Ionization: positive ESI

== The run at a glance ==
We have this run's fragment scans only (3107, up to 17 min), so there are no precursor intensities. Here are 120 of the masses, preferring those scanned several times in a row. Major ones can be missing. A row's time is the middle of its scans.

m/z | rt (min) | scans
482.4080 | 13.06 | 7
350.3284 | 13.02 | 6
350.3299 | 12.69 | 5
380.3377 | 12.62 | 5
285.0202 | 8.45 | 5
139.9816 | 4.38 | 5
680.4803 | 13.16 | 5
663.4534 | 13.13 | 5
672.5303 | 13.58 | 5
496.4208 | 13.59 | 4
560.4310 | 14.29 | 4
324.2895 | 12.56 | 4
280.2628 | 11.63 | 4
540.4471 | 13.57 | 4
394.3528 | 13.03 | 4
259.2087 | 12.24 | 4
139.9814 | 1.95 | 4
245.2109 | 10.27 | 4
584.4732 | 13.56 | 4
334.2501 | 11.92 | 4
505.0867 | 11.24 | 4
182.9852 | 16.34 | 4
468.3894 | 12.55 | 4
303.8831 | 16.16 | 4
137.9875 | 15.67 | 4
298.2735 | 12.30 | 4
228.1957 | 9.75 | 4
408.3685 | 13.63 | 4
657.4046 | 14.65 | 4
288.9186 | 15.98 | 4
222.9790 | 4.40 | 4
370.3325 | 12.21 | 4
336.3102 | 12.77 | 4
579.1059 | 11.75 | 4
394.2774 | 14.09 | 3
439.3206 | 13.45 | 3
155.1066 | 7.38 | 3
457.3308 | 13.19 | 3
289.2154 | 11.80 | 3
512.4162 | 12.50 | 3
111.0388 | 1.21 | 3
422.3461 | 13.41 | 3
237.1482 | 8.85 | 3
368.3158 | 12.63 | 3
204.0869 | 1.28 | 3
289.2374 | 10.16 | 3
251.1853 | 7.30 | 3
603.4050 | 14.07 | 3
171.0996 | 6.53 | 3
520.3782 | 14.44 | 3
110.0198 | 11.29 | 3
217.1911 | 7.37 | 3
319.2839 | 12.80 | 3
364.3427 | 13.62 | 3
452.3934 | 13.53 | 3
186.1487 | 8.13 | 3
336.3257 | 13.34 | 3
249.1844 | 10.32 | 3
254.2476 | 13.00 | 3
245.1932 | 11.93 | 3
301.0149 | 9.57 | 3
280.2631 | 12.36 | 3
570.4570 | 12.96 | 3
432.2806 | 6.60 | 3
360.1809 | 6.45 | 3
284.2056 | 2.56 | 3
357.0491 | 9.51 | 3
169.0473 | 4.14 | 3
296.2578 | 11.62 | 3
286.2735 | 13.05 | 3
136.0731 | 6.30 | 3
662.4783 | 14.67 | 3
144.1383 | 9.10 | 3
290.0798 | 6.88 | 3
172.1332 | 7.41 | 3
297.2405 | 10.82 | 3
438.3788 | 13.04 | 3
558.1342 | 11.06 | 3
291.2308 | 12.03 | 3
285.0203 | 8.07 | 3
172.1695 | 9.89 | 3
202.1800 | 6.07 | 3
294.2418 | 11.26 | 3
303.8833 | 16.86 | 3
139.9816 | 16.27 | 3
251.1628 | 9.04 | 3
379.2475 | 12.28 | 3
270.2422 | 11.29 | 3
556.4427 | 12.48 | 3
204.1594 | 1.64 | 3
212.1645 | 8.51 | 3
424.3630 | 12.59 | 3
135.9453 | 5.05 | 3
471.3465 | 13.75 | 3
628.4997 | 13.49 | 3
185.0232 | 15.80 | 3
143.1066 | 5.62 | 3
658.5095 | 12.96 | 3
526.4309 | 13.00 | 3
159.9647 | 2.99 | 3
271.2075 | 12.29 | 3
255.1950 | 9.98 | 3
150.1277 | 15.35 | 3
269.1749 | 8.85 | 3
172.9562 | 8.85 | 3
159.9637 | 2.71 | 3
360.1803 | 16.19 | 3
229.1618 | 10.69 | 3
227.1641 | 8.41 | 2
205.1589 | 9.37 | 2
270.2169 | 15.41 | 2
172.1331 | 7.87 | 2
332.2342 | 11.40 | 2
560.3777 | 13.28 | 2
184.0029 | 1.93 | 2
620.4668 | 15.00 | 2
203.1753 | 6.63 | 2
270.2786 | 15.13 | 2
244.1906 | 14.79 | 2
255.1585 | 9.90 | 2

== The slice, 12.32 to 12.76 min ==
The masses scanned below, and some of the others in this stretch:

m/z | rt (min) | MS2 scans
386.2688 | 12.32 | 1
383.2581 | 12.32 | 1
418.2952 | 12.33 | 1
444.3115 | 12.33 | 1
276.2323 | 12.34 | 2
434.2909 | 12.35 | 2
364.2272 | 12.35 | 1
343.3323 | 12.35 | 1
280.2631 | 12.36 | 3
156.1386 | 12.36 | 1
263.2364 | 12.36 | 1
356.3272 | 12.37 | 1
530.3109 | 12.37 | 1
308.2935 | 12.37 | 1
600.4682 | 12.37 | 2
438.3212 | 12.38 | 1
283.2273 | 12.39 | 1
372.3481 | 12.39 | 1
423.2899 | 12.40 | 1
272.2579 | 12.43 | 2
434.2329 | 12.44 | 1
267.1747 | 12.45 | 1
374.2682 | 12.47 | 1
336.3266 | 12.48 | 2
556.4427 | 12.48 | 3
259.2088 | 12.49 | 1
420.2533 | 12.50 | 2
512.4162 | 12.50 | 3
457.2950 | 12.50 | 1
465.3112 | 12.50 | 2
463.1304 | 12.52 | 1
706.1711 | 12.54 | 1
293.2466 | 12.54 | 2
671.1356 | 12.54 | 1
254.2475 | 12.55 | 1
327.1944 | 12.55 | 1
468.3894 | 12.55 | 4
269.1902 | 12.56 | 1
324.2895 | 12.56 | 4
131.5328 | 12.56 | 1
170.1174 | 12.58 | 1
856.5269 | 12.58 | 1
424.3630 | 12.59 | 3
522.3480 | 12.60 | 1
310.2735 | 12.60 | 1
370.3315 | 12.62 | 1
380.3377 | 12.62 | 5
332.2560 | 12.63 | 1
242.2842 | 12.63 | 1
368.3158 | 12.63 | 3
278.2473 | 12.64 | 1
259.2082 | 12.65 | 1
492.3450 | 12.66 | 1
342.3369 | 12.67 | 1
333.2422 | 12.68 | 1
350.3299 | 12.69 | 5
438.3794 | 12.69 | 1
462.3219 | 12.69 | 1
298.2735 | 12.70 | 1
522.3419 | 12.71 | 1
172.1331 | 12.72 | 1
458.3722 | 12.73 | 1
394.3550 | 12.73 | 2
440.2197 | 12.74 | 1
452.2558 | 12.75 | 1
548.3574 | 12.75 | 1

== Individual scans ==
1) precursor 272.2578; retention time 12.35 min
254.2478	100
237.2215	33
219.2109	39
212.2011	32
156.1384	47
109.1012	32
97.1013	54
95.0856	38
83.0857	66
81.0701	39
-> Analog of 16-hydroxypalmitic acid (O=C(O)CCCCCCCCCCCCCCCO); mass difference -0.9840, +HN -O. Formula C16H33NO2, [M+H]+. Suggests O replaced by NH (such as acid to amide). The link is tentative.
Peaks: m/z 254.2478 C16H32NO+; m/z 237.2215 C16H29O+; m/z 219.2109 C16H27+; m/z 156.1384 C9H18NO+; m/z 109.1012 C8H13+; m/z 97.1013 C7H13+; m/z 95.0856 C7H11+; m/z 83.0857 C6H11+; m/z 81.0701 C6H9+

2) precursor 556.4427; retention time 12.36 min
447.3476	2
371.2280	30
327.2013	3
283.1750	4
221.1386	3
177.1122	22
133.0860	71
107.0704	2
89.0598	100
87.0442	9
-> [M+NH4]+ of C28H58O9; probably Octaethylene glycol monododecyl ether, CCCCCCCCCCCCOCCOCCOCCOCCOCCOCCOCCOCCO or a near isomer.
Peaks: m/z 371.2280 C16H35O9+; m/z 177.1122 C8H17O4+; m/z 133.0860 C6H13O3+; m/z 89.0598 C4H9O2+; m/z 87.0442 C4H7O2+

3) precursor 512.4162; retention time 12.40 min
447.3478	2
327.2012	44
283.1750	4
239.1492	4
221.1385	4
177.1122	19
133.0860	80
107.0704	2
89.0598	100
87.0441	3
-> Ion C26H58NO8+, likely [M+NH4]+ of C26H54O8; structure open. Likely class: Organooxygen compounds.
Peaks: m/z 327.2012 C14H31O8+; m/z 283.1750 C12H27O7+; m/z 239.1492 C10H23O6+; m/z 177.1122 C8H17O4+; m/z 133.0860 C6H13O3+; m/z 89.0598 C4H9O2+

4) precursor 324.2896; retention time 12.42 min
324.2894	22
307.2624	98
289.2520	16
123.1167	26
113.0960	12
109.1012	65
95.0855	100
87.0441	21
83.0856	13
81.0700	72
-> Ion formula C20H38NO2+; adduct and structure open.
Peaks: m/z 324.2894 C20H38NO2+ (precursor); m/z 307.2624 C20H35O2+; m/z 289.2520 C20H33O+; m/z 123.1167 C9H15+; m/z 113.0960 C7H13O+; m/z 109.1012 C8H13+; m/z 95.0855 C7H11+; m/z 87.0441 C4H7O2+; m/z 83.0856 C6H11+; m/z 81.0700 C6H9+

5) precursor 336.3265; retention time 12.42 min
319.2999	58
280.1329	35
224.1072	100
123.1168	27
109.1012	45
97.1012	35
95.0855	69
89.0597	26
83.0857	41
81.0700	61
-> Ion formula C22H42NO+; adduct and structure open.
Peaks: m/z 319.2999 C22H39O+; m/z 123.1168 C9H15+; m/z 109.1012 C8H13+; m/z 97.1012 C7H13+; m/z 95.0855 C7H11+; m/z 83.0857 C6H11+; m/z 81.0700 C6H9+

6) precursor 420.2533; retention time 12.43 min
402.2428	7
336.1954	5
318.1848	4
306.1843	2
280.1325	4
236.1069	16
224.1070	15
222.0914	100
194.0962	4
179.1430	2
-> Ion formula C27H34NO3+; adduct and structure open.
Peaks: m/z 402.2428 C27H32NO2+; m/z 336.1954 C22H26NO2+; m/z 318.1848 C22H24NO+; m/z 236.1069 C16H14NO+; m/z 224.1070 C15H14NO+; m/z 222.0914 C15H12NO+; m/z 194.0962 C14H12N+

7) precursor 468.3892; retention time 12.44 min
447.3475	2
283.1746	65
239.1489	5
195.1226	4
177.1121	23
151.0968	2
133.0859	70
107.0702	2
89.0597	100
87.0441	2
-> Ion C24H54NO7+, likely [M+NH4]+ of C24H50O7; structure open. Likely class: Organooxygen compounds.
Peaks: m/z 283.1746 C12H27O7+; m/z 239.1489 C10H23O6+; m/z 195.1226 C8H19O5+
Candidates for C24H50O7 [M+NH4]+, with the chance of each: Hexaethylene glycol monododecyl ether, CCCCCCCCCCCCOCCOCCOCCOCCOCCOCCO: 38%; CCCCCCCCCCC(C)OCCOCCOCCOCCOCCOCCO (in silico): 5%; other: 57%

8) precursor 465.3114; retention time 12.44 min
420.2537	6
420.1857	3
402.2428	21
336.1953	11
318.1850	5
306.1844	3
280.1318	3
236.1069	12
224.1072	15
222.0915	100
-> Ion formula probably C29H41N2O3+.
Peaks: m/z 420.2537 C27H34NO3+; m/z 402.2428 C27H32NO2+; m/z 336.1953 C22H26NO2+; m/z 318.1850 C22H24NO+; m/z 236.1069 C16H14NO+; m/z 224.1072 C15H14NO+; m/z 222.0915 C15H12NO+

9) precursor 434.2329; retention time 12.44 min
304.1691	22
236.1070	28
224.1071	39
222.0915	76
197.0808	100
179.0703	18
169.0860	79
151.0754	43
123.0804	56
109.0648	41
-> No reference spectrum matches. Tentative formulas, best first: C27H32NO4+ 0.75. If right, neutral C27H31NO4, [M+H]+. Under C27H32NO4+: peaks explained: 304.1691 C21H22NO+, 236.1070 C16H14NO+, 224.1071 C15H14NO+, 222.0915 C15H12NO+, 197.0808 C10H13O4+, 179.0703 C10H11O3+, 169.0860 C9H13O3+, 151.0754 C9H11O2+, 123.0804 C8H11O+, 109.0648 C7H9O+.

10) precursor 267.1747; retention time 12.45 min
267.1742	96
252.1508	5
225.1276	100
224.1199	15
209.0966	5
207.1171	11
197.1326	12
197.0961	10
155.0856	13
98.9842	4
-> Ion formula C19H23O+; adduct and structure open.
Peaks: m/z 267.1742 C19H23O+ (precursor); m/z 225.1276 C16H17O+; m/z 224.1199 C16H16O+•; m/z 209.0966 C15H13O+; m/z 207.1171 C16H15+; m/z 197.1326 C15H17+; m/z 197.0961 C14H13O+; m/z 155.0856 C12H11+

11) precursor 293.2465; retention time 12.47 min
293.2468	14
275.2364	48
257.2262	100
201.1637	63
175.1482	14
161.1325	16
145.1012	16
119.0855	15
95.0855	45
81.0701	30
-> Ion C19H33O2+, likely [M+H]+ of C19H32O2; structure open.
Peaks: m/z 293.2468 C19H33O2+ (precursor); m/z 275.2364 C19H31O+; m/z 257.2262 C19H29+; m/z 175.1482 C13H19+; m/z 161.1325 C12H17+; m/z 145.1012 C11H13+; m/z 119.0855 C9H11+; m/z 95.0855 C7H11+; m/z 81.0701 C6H9+

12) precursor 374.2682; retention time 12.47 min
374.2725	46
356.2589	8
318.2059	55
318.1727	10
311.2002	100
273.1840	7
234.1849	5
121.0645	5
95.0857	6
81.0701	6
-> Ion C23H36NO3+, likely [M+H]+ of C23H35NO3; structure open.
Peaks: m/z 374.2725 C23H36NO3+ (precursor); m/z 356.2589 C23H34NO2+; m/z 318.2059 C19H28NO3+; m/z 311.2002 C21H27O2+; m/z 273.1840 C18H25O2+; m/z 234.1849 C15H24NO+; m/z 121.0645 C8H9O+; m/z 95.0857 C7H11+; m/z 81.0701 C6H9+
Candidates for C23H35NO3 [M+H]+, with the chance of each: CC1OC(=O)C23CCC4C(CC=C5CC(N(C)C)C(O)CC54C)C2CCC13: 25%; other: 75%

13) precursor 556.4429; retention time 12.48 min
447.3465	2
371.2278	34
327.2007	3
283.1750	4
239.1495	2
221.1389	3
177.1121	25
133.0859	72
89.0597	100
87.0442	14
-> [M+NH4]+ of C28H58O9; probably Octaethylene glycol monododecyl ether, CCCCCCCCCCCCOCCOCCOCCOCCOCCOCCOCCOCCO or a near isomer. Likely class: Organooxygen compounds.
Peaks: m/z 371.2278 C16H35O9+; m/z 283.1750 C12H27O7+; m/z 177.1121 C8H17O4+; m/z 133.0859 C6H13O3+; m/z 89.0597 C4H9O2+; m/z 87.0442 C4H7O2+

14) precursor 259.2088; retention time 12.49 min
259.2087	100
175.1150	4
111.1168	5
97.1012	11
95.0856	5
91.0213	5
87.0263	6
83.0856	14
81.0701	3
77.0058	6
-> Ion C15H31OS+, likely [M+H]+ of C15H30OS; structure open.
Peaks: m/z 259.2087 C15H31OS+ (precursor); m/z 175.1150 C9H19OS+; m/z 111.1168 C8H15+; m/z 97.1012 C7H13+; m/z 95.0856 C7H11+; m/z 91.0213 C3H7OS+; m/z 87.0263 C4H7S+; m/z 83.0856 C6H11+; m/z 81.0701 C6H9+; m/z 77.0058 C2H5OS+

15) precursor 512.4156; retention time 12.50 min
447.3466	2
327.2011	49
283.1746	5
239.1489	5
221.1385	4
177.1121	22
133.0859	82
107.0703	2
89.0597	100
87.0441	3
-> Ion C26H58NO8+, likely [M+NH4]+ of C26H54O8; structure open. Likely class: Organooxygen compounds.
Peaks: m/z 327.2011 C14H31O8+; m/z 283.1746 C12H27O7+; m/z 239.1489 C10H23O6+; m/z 177.1121 C8H17O4+; m/z 133.0859 C6H13O3+; m/z 89.0597 C4H9O2+

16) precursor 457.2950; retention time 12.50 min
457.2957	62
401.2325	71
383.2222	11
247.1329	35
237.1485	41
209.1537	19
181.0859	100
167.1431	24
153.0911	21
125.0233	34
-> Ion formula C28H41O5+; adduct and structure open.
Peaks: m/z 457.2957 C28H41O5+ (precursor); m/z 401.2325 C24H33O5+; m/z 383.2222 C24H31O4+; m/z 247.1329 C15H19O3+; m/z 237.1485 C14H21O3+; m/z 209.1537 C13H21O2+; m/z 181.0859 C10H13O3+; m/z 167.1431 C11H19O+; m/z 153.0911 C9H13O2+; m/z 125.0233 C6H5O3+

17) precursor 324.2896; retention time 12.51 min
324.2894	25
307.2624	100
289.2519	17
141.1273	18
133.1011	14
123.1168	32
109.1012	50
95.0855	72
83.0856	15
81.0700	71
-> Ion formula C20H38NO2+; adduct and structure open.
Peaks: m/z 324.2894 C20H38NO2+ (precursor); m/z 307.2624 C20H35O2+; m/z 289.2519 C20H33O+; m/z 141.1273 C9H17O+; m/z 133.1011 C10H13+; m/z 123.1168 C9H15+; m/z 109.1012 C8H13+; m/z 95.0855 C7H11+; m/z 83.0856 C6H11+; m/z 81.0700 C6H9+

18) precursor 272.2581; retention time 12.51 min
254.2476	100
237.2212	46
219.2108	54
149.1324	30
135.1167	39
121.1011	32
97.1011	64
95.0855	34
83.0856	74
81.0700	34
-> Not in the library, but it fragments like 16-hydroxypalmitic acid (O=C(O)CCCCCCCCCCCCCCCO) offset by -0.9840 = +HN -O. So [M+H]+ of C16H33NO2. Most simply O replaced by NH (such as acid to amide), position undetermined. Treat the relationship as a lead only.
Peaks: m/z 254.2476 C16H32NO+; m/z 237.2212 C16H29O+; m/z 219.2108 C16H27+; m/z 149.1324 C11H17+; m/z 135.1167 C10H15+; m/z 121.1011 C9H13+; m/z 97.1011 C7H13+; m/z 95.0855 C7H11+; m/z 83.0856 C6H11+; m/z 81.0700 C6H9+

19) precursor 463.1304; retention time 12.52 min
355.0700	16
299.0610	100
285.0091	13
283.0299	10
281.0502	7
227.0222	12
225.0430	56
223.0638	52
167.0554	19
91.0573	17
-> Reads as siloxane background ion.

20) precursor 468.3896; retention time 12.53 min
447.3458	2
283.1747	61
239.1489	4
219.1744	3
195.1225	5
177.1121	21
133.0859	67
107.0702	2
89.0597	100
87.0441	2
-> Ion C24H54NO7+, likely [M+NH4]+ of C24H50O7; structure open. Likely class: Organooxygen compounds.
Peaks: m/z 283.1747 C12H27O7+; m/z 239.1489 C10H23O6+; m/z 195.1225 C8H19O5+
Candidates for C24H50O7 [M+NH4]+, with the chance of each: Hexaethylene glycol monododecyl ether, CCCCCCCCCCCCOCCOCCOCCOCCOCCOCCO: 38%; CCCCCCCCCCC(C)OCCOCCOCCOCCOCCOCCO (in silico): 5%; other: 57%

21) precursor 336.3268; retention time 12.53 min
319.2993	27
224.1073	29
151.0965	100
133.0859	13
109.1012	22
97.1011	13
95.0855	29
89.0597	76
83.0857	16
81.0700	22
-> Ion formula probably C22H42NO+. Much of the strong signal is not assigned to this ion.

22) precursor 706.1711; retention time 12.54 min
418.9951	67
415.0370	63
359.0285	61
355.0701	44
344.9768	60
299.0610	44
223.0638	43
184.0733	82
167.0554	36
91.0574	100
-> Reads as siloxane background ion.

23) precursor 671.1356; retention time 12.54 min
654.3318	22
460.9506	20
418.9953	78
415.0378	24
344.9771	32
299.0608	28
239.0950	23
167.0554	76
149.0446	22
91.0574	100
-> Reads as siloxane background ion.

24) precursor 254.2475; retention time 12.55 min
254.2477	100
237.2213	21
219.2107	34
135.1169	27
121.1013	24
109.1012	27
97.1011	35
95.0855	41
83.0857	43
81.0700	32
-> Ion formula C16H32NO+; adduct and structure open.
Peaks: m/z 254.2477 C16H32NO+ (precursor); m/z 237.2213 C16H29O+; m/z 219.2107 C16H27+; m/z 135.1169 C10H15+; m/z 121.1013 C9H13+; m/z 109.1012 C8H13+; m/z 97.1011 C7H13+; m/z 95.0855 C7H11+; m/z 83.0857 C6H11+; m/z 81.0700 C6H9+

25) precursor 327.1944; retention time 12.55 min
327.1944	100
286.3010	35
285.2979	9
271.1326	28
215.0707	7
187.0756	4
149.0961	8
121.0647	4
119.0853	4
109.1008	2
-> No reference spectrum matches. No confident formula. Mass differences fit C4H8 to 271.1326. Low-mass fragments fit 149.0961 C10H13O+, 119.0853 C9H11+, 109.1008 C8H13+.

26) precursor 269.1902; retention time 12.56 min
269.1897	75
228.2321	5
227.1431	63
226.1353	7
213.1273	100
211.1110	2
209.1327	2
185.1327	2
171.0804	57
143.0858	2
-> Ion formula C19H25O+; adduct and structure open.
Peaks: m/z 269.1897 C19H25O+ (precursor); m/z 227.1431 C16H19O+; m/z 213.1273 C15H17O+; m/z 171.0804 C12H11O+

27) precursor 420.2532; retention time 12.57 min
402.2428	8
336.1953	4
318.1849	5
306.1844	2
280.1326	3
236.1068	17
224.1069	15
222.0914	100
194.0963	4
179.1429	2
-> Ion formula C27H34NO3+; adduct and structure open.
Peaks: m/z 402.2428 C27H32NO2+; m/z 336.1953 C22H26NO2+; m/z 318.1849 C22H24NO+; m/z 236.1068 C16H14NO+; m/z 224.1069 C15H14NO+; m/z 222.0914 C15H12NO+

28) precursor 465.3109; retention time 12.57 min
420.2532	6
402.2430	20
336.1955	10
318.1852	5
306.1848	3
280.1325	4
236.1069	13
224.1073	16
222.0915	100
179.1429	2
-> Ion formula probably C29H41N2O3+.
Peaks: m/z 420.2532 C27H34NO3+; m/z 402.2430 C27H32NO2+; m/z 336.1955 C22H26NO2+; m/z 318.1852 C22H24NO+; m/z 236.1069 C16H14NO+; m/z 224.1073 C15H14NO+; m/z 222.0915 C15H12NO+

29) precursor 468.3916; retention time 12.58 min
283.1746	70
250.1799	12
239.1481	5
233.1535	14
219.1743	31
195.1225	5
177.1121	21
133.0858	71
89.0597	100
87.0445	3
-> Ion C24H54NO7+, likely [M+NH4]+ of C24H50O7; structure open.
Peaks: m/z 283.1746 C12H27O7+; m/z 250.1799 C15H24NO2+; m/z 239.1481 C10H23O6+; m/z 233.1535 C15H21O2+; m/z 219.1743 C15H23O+; m/z 195.1225 C8H19O5+
Candidates for C24H50O7 [M+NH4]+, with the chance of each: Hexaethylene glycol monododecyl ether, CCCCCCCCCCCCOCCOCCOCCOCCOCCOCCO: 38%; CCCCCCCCCCC(C)OCCOCCOCCOCCOCCOCCO (in silico): 5%; other: 57%

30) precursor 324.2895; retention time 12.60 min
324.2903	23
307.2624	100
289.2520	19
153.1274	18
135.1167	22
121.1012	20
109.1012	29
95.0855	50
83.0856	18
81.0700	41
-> Ion formula C20H38NO2+; adduct and structure open.
Peaks: m/z 324.2903 C20H38NO2+ (precursor); m/z 307.2624 C20H35O2+; m/z 289.2520 C20H33O+; m/z 153.1274 C10H17O+; m/z 135.1167 C10H15+; m/z 121.1012 C9H13+; m/z 109.1012 C8H13+; m/z 95.0855 C7H11+; m/z 83.0856 C6H11+; m/z 81.0700 C6H9+

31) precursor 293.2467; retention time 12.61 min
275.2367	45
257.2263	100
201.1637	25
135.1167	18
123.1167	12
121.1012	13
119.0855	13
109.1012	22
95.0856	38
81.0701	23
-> Ion formula C19H33O2+; adduct and structure open.
Peaks: m/z 275.2367 C19H31O+; m/z 257.2263 C19H29+; m/z 135.1167 C10H15+; m/z 123.1167 C9H15+; m/z 121.1012 C9H13+; m/z 119.0855 C9H11+; m/z 109.1012 C8H13+; m/z 95.0856 C7H11+; m/z 81.0701 C6H9+

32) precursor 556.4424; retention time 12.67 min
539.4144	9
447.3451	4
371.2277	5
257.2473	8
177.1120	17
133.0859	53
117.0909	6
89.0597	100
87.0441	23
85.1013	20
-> Tentatively Octaethylene glycol monododecyl ether, CCCCCCCCCCCCOCCOCCOCCOCCOCCOCCOCCOCCO or a related isomer (C28H58O9, [M+NH4]+).
Peaks: m/z 539.4144 C28H59O9+; m/z 371.2277 C16H35O9+; m/z 257.2473 C16H33O2+; m/z 177.1120 C8H17O4+; m/z 133.0859 C6H13O3+; m/z 117.0909 C6H13O2+; m/z 89.0597 C4H9O2+; m/z 87.0441 C4H7O2+; m/z 85.1013 C6H13+

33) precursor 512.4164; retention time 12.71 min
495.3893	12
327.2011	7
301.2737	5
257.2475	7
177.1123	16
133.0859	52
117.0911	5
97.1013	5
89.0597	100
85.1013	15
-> [M+NH4]+ of C26H54O8; probably Dodecylheptaglycol, CCCCCCCCCCCCOCCOCCOCCOCCOCCOCCOCCO or a near isomer.
Peaks: m/z 495.3893 C26H55O8+; m/z 327.2011 C14H31O8+; m/z 257.2475 C16H33O2+; m/z 177.1123 C8H17O4+; m/z 133.0859 C6H13O3+; m/z 117.0911 C6H13O2+; m/z 97.1013 C7H13+; m/z 89.0597 C4H9O2+; m/z 85.1013 C6H13+

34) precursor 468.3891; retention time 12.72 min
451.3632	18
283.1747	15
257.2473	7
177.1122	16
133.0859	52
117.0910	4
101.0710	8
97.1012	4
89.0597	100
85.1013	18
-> Ion C24H54NO7+, likely [M+NH4]+ of C24H50O7; structure open. Likely class: Organooxygen compounds.
Peaks: m/z 451.3632 C24H51O7+; m/z 283.1747 C12H27O7+; m/z 257.2473 C16H33O2+; m/z 85.1013 C6H13+
Candidates for C24H50O7 [M+NH4]+, with the chance of each: Hexaethylene glycol monododecyl ether, CCCCCCCCCCCCOCCOCCOCCOCCOCCOCCO: 38%; CCCCCCCCCCC(C)OCCOCCOCCOCCOCCOCCO (in silico): 5%; other: 57%

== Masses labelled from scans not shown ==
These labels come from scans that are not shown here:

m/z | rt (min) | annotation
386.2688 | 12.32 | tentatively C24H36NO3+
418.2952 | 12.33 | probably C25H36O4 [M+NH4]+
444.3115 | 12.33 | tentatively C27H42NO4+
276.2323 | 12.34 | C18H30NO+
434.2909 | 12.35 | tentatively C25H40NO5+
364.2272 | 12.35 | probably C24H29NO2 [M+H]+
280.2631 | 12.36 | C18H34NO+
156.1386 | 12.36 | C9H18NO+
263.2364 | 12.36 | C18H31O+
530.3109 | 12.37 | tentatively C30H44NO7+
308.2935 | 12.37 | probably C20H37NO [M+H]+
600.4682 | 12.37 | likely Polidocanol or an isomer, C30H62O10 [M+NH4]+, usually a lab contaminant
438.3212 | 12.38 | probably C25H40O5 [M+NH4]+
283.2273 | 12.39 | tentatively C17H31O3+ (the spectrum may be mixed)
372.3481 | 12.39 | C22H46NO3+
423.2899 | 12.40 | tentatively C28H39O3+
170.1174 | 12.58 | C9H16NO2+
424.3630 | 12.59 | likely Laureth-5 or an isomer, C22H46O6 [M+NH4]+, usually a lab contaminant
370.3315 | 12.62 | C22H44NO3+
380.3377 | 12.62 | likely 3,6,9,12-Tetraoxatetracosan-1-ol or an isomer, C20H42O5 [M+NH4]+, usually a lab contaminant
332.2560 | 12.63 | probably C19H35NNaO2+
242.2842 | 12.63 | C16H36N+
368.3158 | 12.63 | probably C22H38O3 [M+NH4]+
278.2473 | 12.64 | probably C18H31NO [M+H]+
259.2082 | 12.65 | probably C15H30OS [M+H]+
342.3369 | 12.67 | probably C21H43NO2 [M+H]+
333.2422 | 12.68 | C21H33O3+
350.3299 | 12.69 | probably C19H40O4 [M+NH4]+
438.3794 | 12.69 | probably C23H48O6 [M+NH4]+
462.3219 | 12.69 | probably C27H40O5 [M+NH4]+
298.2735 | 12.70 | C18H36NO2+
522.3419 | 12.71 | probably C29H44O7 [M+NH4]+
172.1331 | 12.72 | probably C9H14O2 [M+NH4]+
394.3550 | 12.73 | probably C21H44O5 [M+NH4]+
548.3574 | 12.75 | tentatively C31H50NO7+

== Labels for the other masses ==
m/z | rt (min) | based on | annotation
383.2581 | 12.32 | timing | probably [M+H-H2O]+ of the molecule that gives 418.2952 (C25H36O4)
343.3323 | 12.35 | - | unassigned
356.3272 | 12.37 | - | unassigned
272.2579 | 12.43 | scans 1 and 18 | probably C16H33NO2 [M+H]+
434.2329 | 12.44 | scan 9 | unassigned
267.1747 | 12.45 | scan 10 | C19H23O+
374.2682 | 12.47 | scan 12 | probably C23H35NO3 [M+H]+
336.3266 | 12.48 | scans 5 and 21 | C22H42NO+
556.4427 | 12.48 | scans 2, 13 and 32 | likely Octaethylene glycol monododecyl ether or an isomer, C28H58O9 [M+NH4]+, usually a lab contaminant
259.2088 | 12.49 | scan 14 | probably C15H30OS [M+H]+
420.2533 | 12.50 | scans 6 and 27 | C27H34NO3+
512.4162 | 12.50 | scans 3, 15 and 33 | likely Dodecylheptaglycol or an isomer, C26H54O8 [M+NH4]+, usually a lab contaminant
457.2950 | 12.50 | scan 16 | C28H41O5+
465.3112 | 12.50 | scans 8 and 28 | tentatively C29H41N2O3+
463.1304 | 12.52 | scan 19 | probably a siloxane background ion
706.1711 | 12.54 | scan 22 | probably a siloxane background ion
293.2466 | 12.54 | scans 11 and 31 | probably C19H32O2 [M+H]+
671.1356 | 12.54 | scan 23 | probably a siloxane background ion
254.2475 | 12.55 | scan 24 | C16H32NO+
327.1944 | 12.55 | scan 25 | unassigned
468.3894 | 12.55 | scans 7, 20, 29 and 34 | probably C24H50O7 [M+NH4]+, in a PEG-type series, so probably a contaminant
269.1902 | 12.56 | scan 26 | C19H25O+
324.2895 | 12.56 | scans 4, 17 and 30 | C20H38NO2+
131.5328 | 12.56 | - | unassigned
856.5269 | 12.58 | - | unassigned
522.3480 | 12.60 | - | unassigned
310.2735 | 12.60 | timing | probably [M+NH4]+ of the molecule that gives 293.2466 (C19H32O2)
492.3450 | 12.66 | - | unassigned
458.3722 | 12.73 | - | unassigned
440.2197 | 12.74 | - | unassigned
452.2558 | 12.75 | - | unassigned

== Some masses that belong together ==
- At 12.33 min, 2 masses probably come from one molecule, C25H36O4: 418.2952 [M+NH4]+ and 383.2581 [M+H-H2O]+.
- At 12.54 min, 2 masses probably come from one molecule, C19H32O2: 293.2466 [M+H]+ and 310.2735 [M+NH4]+.